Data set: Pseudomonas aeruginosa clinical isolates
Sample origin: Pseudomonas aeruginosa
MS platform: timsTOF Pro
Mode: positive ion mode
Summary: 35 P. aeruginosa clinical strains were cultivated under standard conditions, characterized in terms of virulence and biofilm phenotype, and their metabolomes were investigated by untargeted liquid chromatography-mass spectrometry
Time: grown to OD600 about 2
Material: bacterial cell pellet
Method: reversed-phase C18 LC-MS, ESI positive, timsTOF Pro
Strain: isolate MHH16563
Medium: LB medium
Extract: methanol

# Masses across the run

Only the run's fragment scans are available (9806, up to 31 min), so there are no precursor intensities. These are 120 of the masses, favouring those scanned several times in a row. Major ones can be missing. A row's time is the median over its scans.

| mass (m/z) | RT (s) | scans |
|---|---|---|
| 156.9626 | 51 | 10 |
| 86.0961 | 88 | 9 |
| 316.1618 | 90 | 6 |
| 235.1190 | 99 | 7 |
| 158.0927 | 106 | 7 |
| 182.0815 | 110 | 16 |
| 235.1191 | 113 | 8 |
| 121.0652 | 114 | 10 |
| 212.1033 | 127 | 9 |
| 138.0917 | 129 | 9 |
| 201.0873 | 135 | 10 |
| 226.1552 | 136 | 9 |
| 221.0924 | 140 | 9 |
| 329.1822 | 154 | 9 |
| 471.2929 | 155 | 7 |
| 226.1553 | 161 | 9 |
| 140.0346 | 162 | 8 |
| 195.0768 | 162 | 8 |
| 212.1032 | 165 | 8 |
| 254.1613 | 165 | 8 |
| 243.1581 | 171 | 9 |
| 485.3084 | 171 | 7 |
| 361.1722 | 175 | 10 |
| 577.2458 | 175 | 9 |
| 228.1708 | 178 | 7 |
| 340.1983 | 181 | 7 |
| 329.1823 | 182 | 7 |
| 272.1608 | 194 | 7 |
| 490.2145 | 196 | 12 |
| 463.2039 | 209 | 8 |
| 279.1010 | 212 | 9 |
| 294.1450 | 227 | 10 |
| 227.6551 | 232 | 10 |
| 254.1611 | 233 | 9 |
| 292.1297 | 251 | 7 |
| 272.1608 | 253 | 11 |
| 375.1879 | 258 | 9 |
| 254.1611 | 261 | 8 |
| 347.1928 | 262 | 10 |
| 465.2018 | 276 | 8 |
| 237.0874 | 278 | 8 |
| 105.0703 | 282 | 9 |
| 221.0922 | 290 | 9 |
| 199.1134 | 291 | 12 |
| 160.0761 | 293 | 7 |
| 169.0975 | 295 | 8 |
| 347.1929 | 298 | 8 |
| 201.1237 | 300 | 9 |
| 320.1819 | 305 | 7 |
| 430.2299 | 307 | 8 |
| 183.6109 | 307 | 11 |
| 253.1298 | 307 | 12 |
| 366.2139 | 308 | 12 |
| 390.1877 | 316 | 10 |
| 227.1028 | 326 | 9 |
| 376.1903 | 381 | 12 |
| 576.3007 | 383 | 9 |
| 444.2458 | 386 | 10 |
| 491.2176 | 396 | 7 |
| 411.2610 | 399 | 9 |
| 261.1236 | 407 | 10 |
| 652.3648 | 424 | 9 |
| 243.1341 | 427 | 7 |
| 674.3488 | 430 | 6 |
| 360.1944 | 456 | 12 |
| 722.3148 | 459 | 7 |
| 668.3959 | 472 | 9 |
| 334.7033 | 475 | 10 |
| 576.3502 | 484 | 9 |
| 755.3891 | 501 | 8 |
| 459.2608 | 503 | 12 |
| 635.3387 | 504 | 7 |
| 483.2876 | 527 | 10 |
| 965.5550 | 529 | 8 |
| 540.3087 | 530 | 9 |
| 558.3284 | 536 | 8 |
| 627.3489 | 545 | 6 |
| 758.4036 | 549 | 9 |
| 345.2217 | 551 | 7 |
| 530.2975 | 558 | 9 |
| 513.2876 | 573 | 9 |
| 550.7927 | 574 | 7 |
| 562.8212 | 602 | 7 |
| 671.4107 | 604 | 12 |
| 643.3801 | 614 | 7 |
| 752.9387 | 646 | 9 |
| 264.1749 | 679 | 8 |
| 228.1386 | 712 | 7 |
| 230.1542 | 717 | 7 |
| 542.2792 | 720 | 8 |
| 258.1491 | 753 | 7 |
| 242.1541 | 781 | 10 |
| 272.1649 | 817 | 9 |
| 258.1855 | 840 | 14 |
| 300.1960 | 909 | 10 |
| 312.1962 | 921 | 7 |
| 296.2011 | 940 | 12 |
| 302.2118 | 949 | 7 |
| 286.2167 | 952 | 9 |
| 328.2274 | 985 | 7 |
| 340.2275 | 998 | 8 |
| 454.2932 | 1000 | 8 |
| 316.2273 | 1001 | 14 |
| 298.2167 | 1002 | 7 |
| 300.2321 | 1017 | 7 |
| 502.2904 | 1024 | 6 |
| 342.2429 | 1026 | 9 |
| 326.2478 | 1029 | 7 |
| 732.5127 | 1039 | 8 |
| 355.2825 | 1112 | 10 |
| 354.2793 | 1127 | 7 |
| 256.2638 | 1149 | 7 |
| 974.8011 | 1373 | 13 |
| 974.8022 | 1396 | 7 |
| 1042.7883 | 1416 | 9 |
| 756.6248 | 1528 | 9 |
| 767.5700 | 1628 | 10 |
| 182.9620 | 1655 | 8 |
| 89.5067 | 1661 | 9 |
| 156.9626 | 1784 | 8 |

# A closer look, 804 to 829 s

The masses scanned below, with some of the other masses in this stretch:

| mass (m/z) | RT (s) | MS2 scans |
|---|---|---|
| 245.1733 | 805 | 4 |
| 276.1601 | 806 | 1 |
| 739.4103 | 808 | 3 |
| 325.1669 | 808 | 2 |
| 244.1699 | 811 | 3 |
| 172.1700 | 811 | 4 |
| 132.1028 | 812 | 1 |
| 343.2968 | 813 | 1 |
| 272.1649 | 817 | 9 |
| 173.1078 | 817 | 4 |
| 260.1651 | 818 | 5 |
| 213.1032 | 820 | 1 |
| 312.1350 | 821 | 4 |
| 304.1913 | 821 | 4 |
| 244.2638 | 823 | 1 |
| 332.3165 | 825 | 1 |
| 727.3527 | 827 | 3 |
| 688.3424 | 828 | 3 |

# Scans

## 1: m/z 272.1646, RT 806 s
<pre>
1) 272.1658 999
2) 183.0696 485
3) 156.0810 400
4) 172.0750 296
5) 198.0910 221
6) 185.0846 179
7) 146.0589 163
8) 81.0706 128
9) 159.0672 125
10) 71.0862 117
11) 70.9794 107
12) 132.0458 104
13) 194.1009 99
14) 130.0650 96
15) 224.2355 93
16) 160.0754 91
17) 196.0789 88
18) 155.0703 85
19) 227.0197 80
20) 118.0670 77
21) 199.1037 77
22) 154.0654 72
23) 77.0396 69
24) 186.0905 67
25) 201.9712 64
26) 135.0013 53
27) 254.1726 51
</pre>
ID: C17H22NO2+; most likely C17H21NO2 as [M+H]+. No structure assigned.

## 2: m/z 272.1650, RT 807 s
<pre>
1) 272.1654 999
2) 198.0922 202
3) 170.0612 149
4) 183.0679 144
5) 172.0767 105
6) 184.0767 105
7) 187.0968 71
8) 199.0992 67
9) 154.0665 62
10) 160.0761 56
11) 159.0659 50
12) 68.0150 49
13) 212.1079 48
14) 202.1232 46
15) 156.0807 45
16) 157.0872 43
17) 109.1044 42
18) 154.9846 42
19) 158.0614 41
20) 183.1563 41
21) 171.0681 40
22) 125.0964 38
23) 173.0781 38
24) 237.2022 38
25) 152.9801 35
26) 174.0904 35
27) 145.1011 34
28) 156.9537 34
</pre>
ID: Fragments with one fitting formula: 156.0807 C11H10N+, 145.1011 C11H13+, 125.0964 C8H13O+.

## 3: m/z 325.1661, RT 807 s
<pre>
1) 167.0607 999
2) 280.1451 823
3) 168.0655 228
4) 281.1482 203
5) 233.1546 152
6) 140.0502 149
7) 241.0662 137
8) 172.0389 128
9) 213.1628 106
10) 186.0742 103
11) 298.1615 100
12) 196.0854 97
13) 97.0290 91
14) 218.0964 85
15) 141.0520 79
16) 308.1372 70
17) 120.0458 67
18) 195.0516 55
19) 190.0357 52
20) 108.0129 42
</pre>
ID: C18H21N4O2+; most likely C18H20N4O2 as [M+H]+. No structure assigned.

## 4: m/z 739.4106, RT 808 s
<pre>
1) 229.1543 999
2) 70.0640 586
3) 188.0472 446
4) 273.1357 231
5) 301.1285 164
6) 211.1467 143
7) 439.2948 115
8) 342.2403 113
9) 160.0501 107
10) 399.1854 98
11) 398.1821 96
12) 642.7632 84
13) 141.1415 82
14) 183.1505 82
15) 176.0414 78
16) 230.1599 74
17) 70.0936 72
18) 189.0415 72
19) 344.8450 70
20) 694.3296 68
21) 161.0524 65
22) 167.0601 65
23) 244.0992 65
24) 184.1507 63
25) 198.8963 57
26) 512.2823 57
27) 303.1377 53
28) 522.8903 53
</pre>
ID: Ion formula probably C37H55N8O8+. This scan alone may not settle the call.

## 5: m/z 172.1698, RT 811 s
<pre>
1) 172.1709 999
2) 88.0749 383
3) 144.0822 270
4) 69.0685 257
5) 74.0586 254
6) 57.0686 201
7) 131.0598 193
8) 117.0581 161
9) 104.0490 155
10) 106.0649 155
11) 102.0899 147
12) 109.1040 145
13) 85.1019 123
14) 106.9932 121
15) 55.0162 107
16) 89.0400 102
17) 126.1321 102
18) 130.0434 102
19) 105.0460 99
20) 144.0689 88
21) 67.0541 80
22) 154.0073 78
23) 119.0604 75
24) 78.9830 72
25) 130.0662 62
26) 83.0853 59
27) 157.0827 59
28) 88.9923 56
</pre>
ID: C10H22NO+; most likely C10H21NO as [M+H]+. No structure assigned.

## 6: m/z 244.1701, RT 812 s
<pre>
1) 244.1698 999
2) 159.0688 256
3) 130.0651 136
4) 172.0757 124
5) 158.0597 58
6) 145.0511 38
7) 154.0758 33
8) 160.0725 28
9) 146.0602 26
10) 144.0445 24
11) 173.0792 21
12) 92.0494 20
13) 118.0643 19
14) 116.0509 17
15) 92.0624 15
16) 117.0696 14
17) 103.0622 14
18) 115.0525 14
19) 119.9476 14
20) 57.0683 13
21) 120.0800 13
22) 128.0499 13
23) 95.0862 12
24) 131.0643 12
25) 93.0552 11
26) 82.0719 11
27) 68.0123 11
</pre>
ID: Likely HHQ, CCCCCCCc1cc(=O)c2ccccc2[nH]1 (C16H21NO, [M+H]+).
Structure candidates for C16H21NO [M+H]+, most likely first:
  84% HHQ, CCCCCCCc1cc(=O)c2ccccc2[nH]1
  16% not listed

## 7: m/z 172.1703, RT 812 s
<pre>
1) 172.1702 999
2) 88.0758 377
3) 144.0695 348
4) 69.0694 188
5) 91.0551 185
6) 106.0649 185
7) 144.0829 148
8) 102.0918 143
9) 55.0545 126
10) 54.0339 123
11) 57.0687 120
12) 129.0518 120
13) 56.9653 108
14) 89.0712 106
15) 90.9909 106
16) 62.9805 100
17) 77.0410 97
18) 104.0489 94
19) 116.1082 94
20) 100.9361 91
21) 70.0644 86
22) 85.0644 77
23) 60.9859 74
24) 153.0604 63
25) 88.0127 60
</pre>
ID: Composition C10H22NO+; not identified further. This scan alone may not settle the call.

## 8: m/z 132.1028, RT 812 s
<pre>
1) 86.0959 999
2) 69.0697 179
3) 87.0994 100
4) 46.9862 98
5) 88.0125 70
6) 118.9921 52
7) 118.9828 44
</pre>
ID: Tentatively Isoleucine, CCC(C)C(N)C(=O)O or a related isomer (C6H13NO2, [M+H]+).

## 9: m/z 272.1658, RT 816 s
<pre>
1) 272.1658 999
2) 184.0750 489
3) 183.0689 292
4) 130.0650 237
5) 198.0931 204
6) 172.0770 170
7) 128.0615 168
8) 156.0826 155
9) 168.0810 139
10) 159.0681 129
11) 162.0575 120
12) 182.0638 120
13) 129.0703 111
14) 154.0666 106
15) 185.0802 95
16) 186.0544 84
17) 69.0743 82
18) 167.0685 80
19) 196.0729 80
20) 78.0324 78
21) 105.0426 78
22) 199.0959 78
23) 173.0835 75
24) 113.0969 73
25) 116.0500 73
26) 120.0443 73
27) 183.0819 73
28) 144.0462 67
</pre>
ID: Fragments with one fitting formula: 130.0650 C9H8N+, 129.0703 C10H9+, 116.0500 C8H6N+, 113.0969 C7H13O+. Commonly read as 130.0650 (indole methylene), though other structures fit.

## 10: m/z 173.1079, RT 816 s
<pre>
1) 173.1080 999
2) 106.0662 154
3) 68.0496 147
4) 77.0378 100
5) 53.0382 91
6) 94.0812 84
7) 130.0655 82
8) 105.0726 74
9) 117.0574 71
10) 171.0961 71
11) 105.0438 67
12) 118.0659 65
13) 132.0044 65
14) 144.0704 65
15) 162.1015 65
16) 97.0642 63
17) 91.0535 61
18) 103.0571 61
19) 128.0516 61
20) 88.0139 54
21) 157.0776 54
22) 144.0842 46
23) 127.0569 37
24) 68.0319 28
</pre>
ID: Ion formula probably C11H13N2+.

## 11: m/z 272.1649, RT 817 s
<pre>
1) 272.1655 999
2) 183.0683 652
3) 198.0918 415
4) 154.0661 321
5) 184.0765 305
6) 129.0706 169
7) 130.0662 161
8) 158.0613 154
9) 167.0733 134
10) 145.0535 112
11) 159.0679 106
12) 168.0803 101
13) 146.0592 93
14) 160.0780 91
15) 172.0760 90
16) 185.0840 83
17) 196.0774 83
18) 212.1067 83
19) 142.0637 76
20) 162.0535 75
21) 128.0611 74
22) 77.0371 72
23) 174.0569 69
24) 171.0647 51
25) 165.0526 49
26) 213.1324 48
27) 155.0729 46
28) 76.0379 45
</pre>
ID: Fragments with one fitting formula: 129.0706 C10H9+.

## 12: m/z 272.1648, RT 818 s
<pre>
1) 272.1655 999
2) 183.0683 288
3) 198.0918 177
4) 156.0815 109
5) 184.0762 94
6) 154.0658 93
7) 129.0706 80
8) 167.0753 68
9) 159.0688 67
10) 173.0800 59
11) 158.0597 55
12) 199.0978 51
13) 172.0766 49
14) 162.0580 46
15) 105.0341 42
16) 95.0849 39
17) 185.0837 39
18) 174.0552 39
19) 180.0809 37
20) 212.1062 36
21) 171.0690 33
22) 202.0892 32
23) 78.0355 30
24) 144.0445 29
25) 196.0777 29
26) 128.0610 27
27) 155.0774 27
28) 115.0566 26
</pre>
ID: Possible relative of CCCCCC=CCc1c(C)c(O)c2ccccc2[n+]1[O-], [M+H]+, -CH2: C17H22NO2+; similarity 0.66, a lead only. Candidate ion formulas, none certain: C17H22NO2+ 0.83. The first would be C17H21NO2 as [M+H]+. Fragments with one fitting formula: 156.0815 C11H10N+, 154.0658 C11H8N+, 129.0706 C10H9+.

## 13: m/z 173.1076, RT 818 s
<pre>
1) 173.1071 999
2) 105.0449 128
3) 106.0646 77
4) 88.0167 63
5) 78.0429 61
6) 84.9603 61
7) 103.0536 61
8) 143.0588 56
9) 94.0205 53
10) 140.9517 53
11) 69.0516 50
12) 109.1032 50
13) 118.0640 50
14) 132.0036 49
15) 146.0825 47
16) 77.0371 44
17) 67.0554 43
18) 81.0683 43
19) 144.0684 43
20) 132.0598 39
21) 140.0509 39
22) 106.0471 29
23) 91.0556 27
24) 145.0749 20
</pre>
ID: Ion formula probably C11H13N2+.

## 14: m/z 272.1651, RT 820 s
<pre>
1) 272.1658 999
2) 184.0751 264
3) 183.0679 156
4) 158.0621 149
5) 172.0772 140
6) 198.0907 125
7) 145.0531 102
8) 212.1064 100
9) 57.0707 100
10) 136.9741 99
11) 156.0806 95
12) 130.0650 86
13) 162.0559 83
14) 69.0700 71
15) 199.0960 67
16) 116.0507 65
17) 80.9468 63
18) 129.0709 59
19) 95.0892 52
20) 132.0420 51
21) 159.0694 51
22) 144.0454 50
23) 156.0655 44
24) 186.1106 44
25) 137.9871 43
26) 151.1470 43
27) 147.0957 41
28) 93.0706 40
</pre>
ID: Fragments with one fitting formula: 156.0806 C11H10N+, 130.0650 C9H8N+, 93.0706 C7H9+, 69.0700 C5H9+. Commonly read as 130.0650 (indole methylene), though other structures fit.

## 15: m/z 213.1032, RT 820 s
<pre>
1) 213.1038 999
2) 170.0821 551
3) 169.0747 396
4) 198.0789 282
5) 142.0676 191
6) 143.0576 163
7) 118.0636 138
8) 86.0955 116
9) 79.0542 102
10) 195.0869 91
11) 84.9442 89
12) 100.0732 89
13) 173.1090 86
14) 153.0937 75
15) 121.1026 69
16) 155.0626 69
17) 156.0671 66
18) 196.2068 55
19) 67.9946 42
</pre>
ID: Composition C13H13N2O+; not identified further. This scan alone may not settle the call.

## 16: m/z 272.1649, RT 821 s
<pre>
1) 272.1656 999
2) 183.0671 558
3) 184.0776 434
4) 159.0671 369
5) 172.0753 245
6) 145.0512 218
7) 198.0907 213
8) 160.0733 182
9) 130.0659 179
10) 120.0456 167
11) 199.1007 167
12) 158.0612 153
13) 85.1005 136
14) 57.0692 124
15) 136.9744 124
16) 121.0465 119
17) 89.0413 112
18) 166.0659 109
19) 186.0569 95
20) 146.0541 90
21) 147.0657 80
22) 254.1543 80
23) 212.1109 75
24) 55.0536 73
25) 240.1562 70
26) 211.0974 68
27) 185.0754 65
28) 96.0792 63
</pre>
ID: Composition C17H22NO2+; not identified further.

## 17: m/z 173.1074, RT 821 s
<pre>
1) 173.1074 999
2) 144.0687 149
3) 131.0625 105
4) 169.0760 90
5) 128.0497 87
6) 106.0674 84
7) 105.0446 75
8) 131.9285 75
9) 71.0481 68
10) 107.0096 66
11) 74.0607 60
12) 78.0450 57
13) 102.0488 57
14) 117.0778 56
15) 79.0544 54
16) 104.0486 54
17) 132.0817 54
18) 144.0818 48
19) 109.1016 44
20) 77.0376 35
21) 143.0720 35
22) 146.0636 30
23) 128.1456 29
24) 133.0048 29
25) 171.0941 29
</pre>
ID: Ion formula probably C11H13N2+.

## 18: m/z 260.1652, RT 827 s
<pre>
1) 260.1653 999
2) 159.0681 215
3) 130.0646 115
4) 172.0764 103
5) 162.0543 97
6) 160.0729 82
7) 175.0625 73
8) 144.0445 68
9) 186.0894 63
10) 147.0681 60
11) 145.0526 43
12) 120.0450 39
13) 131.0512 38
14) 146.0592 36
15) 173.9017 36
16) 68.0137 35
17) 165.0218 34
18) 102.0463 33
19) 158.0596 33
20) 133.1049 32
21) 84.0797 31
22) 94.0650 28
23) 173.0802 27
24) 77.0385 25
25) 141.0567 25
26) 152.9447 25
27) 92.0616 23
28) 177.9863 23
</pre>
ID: C16H22NO2+; most likely C16H21NO2 as [M+H]+. No structure assigned.

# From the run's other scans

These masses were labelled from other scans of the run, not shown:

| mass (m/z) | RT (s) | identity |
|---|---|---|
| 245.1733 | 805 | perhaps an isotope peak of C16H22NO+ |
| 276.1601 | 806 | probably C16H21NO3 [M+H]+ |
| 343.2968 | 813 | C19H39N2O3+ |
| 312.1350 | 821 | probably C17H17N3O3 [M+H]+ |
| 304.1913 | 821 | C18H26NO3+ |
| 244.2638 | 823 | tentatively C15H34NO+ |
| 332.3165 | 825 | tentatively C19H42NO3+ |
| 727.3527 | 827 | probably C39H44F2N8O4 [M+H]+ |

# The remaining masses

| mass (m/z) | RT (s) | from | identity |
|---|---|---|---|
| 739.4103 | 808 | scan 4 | tentatively C37H55N8O8+ |
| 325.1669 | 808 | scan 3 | probably C18H20N4O2 [M+H]+ |
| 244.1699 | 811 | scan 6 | likely HHQ, C16H21NO [M+H]+ |
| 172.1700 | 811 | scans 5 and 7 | probably C10H21NO [M+H]+ |
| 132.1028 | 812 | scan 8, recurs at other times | tentatively Isoleucine or an isomer, C6H13NO2 [M+H]+ (perhaps background, or a peak's tail) |
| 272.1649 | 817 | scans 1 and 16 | probably C17H21NO2 [M+H]+ |
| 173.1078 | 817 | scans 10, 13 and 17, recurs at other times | tentatively C11H13N2+ (perhaps background, or a peak's tail) |
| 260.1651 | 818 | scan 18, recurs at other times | probably C16H21NO2 [M+H]+ (perhaps background, or a peak's tail) |
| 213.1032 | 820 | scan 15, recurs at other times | probably C13H13N2O+ (perhaps background, or a peak's tail) |
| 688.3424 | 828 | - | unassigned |